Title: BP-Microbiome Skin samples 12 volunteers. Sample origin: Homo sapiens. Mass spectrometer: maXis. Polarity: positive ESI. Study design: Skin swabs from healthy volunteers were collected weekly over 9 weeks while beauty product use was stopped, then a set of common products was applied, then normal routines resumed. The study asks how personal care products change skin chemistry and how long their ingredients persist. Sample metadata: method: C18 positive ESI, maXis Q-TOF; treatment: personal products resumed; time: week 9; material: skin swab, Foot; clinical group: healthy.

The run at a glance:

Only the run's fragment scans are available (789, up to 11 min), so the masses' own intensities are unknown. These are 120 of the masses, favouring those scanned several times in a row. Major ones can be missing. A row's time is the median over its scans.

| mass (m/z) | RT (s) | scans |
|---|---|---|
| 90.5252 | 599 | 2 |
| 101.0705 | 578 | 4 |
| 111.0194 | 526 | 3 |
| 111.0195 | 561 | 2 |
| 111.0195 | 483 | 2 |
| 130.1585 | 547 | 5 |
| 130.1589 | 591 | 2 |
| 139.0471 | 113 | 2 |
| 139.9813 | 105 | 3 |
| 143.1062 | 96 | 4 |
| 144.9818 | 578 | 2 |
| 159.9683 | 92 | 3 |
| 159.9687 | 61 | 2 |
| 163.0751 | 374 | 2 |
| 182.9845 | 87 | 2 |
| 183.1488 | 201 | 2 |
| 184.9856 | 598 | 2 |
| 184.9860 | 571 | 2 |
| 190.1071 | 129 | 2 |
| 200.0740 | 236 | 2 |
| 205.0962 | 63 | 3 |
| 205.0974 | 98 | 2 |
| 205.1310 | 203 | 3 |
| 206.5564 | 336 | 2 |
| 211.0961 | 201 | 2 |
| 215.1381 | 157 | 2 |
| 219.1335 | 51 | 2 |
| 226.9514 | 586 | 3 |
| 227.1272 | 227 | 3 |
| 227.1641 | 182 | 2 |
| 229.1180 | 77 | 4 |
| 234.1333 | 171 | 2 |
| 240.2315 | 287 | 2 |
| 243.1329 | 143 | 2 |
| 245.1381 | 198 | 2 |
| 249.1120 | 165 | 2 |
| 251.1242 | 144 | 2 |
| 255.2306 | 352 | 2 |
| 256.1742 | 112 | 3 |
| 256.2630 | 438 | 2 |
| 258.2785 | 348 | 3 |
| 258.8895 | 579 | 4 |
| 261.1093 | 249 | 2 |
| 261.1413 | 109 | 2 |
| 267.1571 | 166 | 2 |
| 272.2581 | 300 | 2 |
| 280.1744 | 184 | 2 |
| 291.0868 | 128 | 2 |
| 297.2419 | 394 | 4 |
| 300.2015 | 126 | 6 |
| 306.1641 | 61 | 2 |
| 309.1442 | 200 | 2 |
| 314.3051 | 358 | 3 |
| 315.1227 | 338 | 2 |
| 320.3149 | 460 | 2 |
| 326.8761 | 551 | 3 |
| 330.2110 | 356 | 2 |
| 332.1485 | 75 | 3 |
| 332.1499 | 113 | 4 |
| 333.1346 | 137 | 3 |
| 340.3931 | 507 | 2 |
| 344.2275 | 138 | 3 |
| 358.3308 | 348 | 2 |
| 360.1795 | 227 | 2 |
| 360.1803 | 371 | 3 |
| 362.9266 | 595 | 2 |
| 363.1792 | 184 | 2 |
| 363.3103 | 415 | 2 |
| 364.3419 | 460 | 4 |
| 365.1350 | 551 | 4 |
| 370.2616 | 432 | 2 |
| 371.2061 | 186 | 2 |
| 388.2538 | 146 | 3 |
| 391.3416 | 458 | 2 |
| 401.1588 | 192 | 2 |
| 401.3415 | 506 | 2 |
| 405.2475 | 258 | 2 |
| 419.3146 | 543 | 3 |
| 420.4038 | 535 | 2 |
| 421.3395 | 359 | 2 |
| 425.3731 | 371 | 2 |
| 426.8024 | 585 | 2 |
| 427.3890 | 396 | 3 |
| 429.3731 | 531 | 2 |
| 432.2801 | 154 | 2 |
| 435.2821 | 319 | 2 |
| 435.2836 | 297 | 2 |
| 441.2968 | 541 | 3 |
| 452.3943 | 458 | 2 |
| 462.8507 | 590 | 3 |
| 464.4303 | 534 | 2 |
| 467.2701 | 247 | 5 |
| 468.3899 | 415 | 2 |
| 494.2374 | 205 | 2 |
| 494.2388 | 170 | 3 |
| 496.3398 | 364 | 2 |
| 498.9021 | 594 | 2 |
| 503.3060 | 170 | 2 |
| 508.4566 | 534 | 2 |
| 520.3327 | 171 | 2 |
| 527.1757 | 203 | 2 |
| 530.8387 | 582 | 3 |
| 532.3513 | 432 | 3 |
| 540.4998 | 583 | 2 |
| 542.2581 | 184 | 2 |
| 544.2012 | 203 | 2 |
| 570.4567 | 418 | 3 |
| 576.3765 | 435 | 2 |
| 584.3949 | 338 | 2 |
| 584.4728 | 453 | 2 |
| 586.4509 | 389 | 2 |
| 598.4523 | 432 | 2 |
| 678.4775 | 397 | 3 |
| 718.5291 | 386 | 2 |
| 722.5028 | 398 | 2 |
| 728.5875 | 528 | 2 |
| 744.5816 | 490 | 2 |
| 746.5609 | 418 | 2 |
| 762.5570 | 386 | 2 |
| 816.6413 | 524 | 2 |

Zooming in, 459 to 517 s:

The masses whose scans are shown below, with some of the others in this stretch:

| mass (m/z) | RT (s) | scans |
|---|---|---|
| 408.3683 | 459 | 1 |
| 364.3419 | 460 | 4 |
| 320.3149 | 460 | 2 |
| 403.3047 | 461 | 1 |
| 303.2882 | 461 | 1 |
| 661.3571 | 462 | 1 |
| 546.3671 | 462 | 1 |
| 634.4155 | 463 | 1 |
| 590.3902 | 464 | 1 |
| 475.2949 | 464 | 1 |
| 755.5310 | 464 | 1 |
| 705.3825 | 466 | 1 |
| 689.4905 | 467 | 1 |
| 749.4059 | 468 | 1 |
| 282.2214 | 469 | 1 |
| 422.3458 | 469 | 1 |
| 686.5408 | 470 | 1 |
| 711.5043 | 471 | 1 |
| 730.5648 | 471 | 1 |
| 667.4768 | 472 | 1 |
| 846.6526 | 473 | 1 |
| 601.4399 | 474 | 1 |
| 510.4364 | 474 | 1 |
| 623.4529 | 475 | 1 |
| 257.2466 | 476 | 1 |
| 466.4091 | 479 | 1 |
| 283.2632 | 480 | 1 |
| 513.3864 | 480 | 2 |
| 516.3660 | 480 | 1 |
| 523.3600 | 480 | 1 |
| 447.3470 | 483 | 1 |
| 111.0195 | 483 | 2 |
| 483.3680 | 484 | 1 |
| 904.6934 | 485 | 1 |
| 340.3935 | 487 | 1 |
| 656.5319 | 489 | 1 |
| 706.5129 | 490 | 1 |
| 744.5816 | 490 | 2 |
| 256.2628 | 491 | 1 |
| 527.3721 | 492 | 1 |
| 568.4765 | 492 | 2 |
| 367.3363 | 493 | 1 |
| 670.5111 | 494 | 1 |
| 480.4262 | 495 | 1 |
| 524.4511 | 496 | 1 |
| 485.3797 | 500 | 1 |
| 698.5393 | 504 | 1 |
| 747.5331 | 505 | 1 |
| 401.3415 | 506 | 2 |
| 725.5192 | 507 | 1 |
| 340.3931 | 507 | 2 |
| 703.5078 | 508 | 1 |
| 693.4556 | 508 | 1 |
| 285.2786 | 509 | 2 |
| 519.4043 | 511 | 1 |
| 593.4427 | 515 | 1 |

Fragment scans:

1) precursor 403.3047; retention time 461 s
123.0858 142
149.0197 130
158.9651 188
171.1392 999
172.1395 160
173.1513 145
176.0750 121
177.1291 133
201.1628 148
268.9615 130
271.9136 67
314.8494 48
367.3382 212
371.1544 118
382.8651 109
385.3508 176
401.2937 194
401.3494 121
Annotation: Best ion formula, uncertain: C22H43O6+. Much of the strong signal is not assigned to this ion.

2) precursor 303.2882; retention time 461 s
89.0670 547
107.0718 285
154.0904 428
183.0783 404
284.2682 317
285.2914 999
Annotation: Best ion formula, uncertain: C18H39O3+. This scan alone may not settle the call. Much of the strong signal is not assigned to this ion.

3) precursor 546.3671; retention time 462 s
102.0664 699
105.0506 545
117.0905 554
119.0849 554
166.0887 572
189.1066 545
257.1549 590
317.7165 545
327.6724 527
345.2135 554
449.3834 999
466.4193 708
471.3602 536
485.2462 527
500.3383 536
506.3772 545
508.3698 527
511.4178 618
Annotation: Best ion formula, uncertain: C25H56NO9S+. This scan alone may not settle the call.

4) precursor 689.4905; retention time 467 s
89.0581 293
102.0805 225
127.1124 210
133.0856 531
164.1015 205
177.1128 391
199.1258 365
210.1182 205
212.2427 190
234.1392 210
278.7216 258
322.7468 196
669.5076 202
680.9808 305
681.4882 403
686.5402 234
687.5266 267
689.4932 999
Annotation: Best ion formula, uncertain: C39H70NaO8+. This spectrum alone may not be enough to confirm it. Much of the strong signal is not assigned to this ion.

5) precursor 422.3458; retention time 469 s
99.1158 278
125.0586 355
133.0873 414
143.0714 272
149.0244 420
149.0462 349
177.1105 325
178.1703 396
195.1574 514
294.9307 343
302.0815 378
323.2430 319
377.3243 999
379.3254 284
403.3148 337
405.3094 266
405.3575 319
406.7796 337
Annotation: Mass differences fit CH3NO to 377.3243. Fragments with one fitting formula: 99.1158 C7H15+. Formula: undetermined. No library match.

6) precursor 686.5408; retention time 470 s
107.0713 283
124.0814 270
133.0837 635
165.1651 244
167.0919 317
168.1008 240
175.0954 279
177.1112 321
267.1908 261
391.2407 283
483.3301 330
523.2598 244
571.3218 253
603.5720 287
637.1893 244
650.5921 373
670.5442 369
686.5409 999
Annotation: Best ion formula, uncertain: C35H76NO11+. This scan alone may not settle the call. Much of the strong signal is not assigned to this ion.

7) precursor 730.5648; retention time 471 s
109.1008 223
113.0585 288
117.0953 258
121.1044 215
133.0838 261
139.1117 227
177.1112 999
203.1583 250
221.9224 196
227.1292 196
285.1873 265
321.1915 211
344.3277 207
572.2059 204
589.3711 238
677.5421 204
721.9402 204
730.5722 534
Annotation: Best ion formula, uncertain: C37H80NO12+. This scan alone may not settle the call.

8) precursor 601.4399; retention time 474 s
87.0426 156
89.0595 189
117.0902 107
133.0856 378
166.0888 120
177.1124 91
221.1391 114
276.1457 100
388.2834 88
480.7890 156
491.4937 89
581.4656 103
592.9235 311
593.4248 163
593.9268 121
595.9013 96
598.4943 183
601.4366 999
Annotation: Fragments with one fitting formula: 89.0595 C4H9O2+, 87.0426 C4H7O2+. Commonly read as 89.0595 (polyethylene glycol unit), though other structures fit. Formula: undetermined. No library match.

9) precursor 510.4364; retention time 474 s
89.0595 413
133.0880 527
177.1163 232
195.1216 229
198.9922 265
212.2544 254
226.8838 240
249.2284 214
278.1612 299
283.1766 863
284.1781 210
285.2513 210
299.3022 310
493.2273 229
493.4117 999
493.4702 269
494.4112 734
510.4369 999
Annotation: The ion is C27H60NO7+. This scan alone may not settle the call.

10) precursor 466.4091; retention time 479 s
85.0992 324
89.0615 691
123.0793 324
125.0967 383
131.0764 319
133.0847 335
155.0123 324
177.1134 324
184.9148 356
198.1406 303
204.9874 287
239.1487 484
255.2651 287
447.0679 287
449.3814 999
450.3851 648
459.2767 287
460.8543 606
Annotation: Best ion formula, uncertain: C25H56NO6+. This scan alone may not settle the call. Much of the strong signal is not assigned to this ion.

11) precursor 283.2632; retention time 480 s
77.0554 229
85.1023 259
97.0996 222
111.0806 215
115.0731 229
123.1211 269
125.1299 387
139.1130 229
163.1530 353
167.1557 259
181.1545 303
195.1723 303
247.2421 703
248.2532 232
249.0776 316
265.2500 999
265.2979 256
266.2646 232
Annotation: The ion is C18H35O2+. Much of the strong signal is not assigned to this ion.

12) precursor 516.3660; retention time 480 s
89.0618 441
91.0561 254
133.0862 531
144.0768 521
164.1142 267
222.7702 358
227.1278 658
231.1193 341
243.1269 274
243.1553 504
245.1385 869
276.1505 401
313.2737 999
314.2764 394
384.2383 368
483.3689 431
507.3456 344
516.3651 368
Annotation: Formula: undetermined. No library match.

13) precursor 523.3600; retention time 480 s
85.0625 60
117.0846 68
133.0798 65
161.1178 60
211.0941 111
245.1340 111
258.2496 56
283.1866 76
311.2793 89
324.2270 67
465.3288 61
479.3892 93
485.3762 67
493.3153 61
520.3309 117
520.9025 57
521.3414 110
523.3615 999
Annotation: The ion is C28H52NaO7+. Another ion of the same compound would help confirm this.

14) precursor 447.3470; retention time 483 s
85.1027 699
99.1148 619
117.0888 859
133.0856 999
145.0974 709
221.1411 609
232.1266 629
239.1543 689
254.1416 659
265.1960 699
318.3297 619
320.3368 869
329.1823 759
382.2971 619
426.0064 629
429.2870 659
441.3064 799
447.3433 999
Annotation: Best ion formula, uncertain: C28H47O4+. Much of the strong signal is not assigned to this ion.

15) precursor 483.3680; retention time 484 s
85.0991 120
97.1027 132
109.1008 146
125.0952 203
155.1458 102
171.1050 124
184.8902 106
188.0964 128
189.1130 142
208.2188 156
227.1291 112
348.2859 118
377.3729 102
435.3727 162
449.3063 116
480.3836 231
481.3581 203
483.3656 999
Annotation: Best ion formula, uncertain: C28H51O6+. Possibly formed in the source.

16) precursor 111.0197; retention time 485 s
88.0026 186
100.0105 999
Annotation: Best ion formula, uncertain: C2H8O3P+. This scan alone may not settle the call.

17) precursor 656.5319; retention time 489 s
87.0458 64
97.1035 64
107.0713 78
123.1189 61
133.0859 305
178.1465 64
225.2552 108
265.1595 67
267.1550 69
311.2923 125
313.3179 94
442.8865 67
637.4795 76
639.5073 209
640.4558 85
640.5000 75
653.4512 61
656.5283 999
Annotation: Best ion formula, uncertain: C34H74NO10+.

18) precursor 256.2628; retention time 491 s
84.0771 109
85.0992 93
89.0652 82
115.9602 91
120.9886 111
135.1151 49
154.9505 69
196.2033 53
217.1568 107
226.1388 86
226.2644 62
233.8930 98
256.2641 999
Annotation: Best ion formula, uncertain: C16H34NO+. This scan alone may not settle the call.

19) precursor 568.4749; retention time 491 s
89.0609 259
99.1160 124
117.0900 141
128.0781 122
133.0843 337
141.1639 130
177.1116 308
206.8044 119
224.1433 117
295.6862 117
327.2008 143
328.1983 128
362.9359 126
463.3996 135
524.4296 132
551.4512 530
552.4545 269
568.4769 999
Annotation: The ion is C30H66NO8+. This scan alone may not settle the call.

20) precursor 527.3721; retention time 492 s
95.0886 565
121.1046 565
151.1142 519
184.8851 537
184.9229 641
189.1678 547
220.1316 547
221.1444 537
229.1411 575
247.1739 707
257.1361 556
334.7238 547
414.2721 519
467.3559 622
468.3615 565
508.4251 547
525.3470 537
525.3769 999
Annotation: Best ion formula, uncertain: C33H51O5+. Much of the strong signal is not assigned to this ion.

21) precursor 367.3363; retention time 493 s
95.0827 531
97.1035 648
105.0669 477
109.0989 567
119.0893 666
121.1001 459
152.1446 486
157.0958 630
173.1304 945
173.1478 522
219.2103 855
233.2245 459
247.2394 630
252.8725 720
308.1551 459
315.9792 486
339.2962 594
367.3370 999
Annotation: Best ion formula, uncertain: C27H43+. Much of the strong signal is not assigned to this ion.

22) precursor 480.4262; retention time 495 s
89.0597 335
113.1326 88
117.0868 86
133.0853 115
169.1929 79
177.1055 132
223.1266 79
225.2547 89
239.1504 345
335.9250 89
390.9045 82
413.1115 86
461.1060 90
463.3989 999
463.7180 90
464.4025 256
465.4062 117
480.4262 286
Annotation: Best ion formula, uncertain: C26H58NO6+.
Fragment ions: 480.4262 = C26H58NO6+ (precursor); 463.3989 = C26H55O6+ (loss of NH3); 239.1504 = C10H23O6+; 113.1326 = C8H17+

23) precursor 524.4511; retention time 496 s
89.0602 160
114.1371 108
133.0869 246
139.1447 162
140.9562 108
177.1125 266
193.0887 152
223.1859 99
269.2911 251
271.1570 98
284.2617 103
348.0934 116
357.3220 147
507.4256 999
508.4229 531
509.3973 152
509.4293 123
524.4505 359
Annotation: Best ion formula, uncertain: C28H62NO7+. This scan alone may not settle the call.
Fragment ions: 524.4505 = C28H62NO7+ (precursor); 508.4229 = C27H58NO7+ (loss of CH4); 507.4256 = C28H59O7+ (loss of NH3)

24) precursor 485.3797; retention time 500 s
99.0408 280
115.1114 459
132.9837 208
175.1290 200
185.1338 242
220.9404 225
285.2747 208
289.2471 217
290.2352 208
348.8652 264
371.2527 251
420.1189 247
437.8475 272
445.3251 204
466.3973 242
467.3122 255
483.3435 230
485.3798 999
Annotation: The ion is C26H54NaO6+. Another ion of the same compound would help confirm this. Much of the strong signal is not assigned to this ion.

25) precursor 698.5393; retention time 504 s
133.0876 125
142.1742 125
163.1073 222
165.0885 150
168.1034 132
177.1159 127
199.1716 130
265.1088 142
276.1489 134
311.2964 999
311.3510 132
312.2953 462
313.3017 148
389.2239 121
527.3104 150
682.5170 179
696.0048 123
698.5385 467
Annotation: Best ion formula, uncertain: C36H76NO11+. This scan alone may not settle the call.

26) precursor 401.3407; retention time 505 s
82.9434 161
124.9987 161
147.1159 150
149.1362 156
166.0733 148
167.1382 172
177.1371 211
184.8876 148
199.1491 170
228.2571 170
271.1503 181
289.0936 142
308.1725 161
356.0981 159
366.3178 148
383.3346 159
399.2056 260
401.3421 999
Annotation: Best ion formula, uncertain: C27H45O2+. Much of the strong signal is not assigned to this ion.

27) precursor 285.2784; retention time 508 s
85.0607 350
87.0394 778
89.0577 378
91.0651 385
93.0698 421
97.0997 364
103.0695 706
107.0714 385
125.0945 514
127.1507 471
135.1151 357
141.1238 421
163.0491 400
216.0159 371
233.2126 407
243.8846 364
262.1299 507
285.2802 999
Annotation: Best ion formula, uncertain: C18H37O2+. This scan alone may not settle the call. Much of the strong signal is not assigned to this ion.

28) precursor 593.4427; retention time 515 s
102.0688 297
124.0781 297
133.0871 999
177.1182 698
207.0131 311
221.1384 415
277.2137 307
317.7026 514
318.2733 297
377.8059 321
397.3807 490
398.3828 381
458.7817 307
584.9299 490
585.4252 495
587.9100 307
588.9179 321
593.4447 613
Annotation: Best ion formula, uncertain: C35H61O7+. Much of the strong signal is not assigned to this ion.

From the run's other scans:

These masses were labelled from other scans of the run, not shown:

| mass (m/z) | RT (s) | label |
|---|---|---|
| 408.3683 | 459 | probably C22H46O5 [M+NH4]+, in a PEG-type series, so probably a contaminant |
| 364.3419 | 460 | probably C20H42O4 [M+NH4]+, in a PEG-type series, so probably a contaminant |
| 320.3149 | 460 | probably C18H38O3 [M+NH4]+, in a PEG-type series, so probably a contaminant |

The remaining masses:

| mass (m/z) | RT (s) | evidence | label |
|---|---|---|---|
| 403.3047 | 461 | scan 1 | tentatively C22H43O6+ (the spectrum may be mixed) |
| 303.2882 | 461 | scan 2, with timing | probably [M+H]+ of the molecule that gives 320.3149 (C18H38O3), in a PEG-type series, so probably a contaminant |
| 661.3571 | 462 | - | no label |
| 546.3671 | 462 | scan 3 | tentatively C25H56NO9S+ |
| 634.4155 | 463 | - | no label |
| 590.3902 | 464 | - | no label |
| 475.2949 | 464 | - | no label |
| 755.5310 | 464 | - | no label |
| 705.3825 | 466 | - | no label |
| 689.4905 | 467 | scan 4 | tentatively C39H70NaO8+ (the spectrum may be mixed) |
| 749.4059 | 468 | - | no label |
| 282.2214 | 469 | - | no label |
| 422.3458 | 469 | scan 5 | no label |
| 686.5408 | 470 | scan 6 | tentatively C35H76NO11+ (the spectrum may be mixed) |
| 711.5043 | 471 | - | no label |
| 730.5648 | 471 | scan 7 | tentatively C37H80NO12+ |
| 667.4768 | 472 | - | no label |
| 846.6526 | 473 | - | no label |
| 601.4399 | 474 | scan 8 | no label |
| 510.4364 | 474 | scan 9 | probably C27H60NO7+ |
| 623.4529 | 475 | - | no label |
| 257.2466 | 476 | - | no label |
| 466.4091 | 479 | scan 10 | tentatively C25H56NO6+ (the spectrum may be mixed) |
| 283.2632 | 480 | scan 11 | probably C18H35O2+ (the spectrum may be mixed) |
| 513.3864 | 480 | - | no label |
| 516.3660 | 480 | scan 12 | no label |
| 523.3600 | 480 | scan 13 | probably C28H52NaO7+ |
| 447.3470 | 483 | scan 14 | tentatively C28H47O4+ (the spectrum may be mixed) |
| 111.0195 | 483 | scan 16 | tentatively C2H8O3P+ |
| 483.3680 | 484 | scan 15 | tentatively C28H51O6+ |
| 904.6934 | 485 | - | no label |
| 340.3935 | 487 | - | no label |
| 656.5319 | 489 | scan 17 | tentatively C34H74NO10+ |
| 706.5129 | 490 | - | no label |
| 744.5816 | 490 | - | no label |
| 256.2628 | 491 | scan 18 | tentatively C16H34NO+ |
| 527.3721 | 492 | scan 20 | tentatively C33H51O5+ (the spectrum may be mixed) |
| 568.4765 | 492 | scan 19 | probably C30H66NO8+ |
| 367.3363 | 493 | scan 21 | tentatively C27H43+ (the spectrum may be mixed) |
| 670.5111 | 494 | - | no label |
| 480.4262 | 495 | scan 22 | tentatively C26H58NO6+ |
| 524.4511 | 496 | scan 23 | tentatively C28H62NO7+ |
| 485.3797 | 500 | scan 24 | probably C26H54NaO6+ (the spectrum may be mixed) |
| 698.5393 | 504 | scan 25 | tentatively C36H76NO11+ |
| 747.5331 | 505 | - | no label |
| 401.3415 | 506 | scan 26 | tentatively C27H45O2+ (the spectrum may be mixed) |
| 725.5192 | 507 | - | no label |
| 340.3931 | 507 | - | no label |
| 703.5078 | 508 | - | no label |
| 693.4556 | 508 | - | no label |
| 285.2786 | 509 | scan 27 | tentatively C18H37O2+ (the spectrum may be mixed) |
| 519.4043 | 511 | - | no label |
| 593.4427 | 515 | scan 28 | tentatively C35H61O7+ (the spectrum may be mixed) |

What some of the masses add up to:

- At 460 s, 2 masses probably come from one molecule, C18H38O3, in a PEG-type series, so probably a contaminant: 320.3149 [M+NH4]+ and 303.2882 [M+H]+.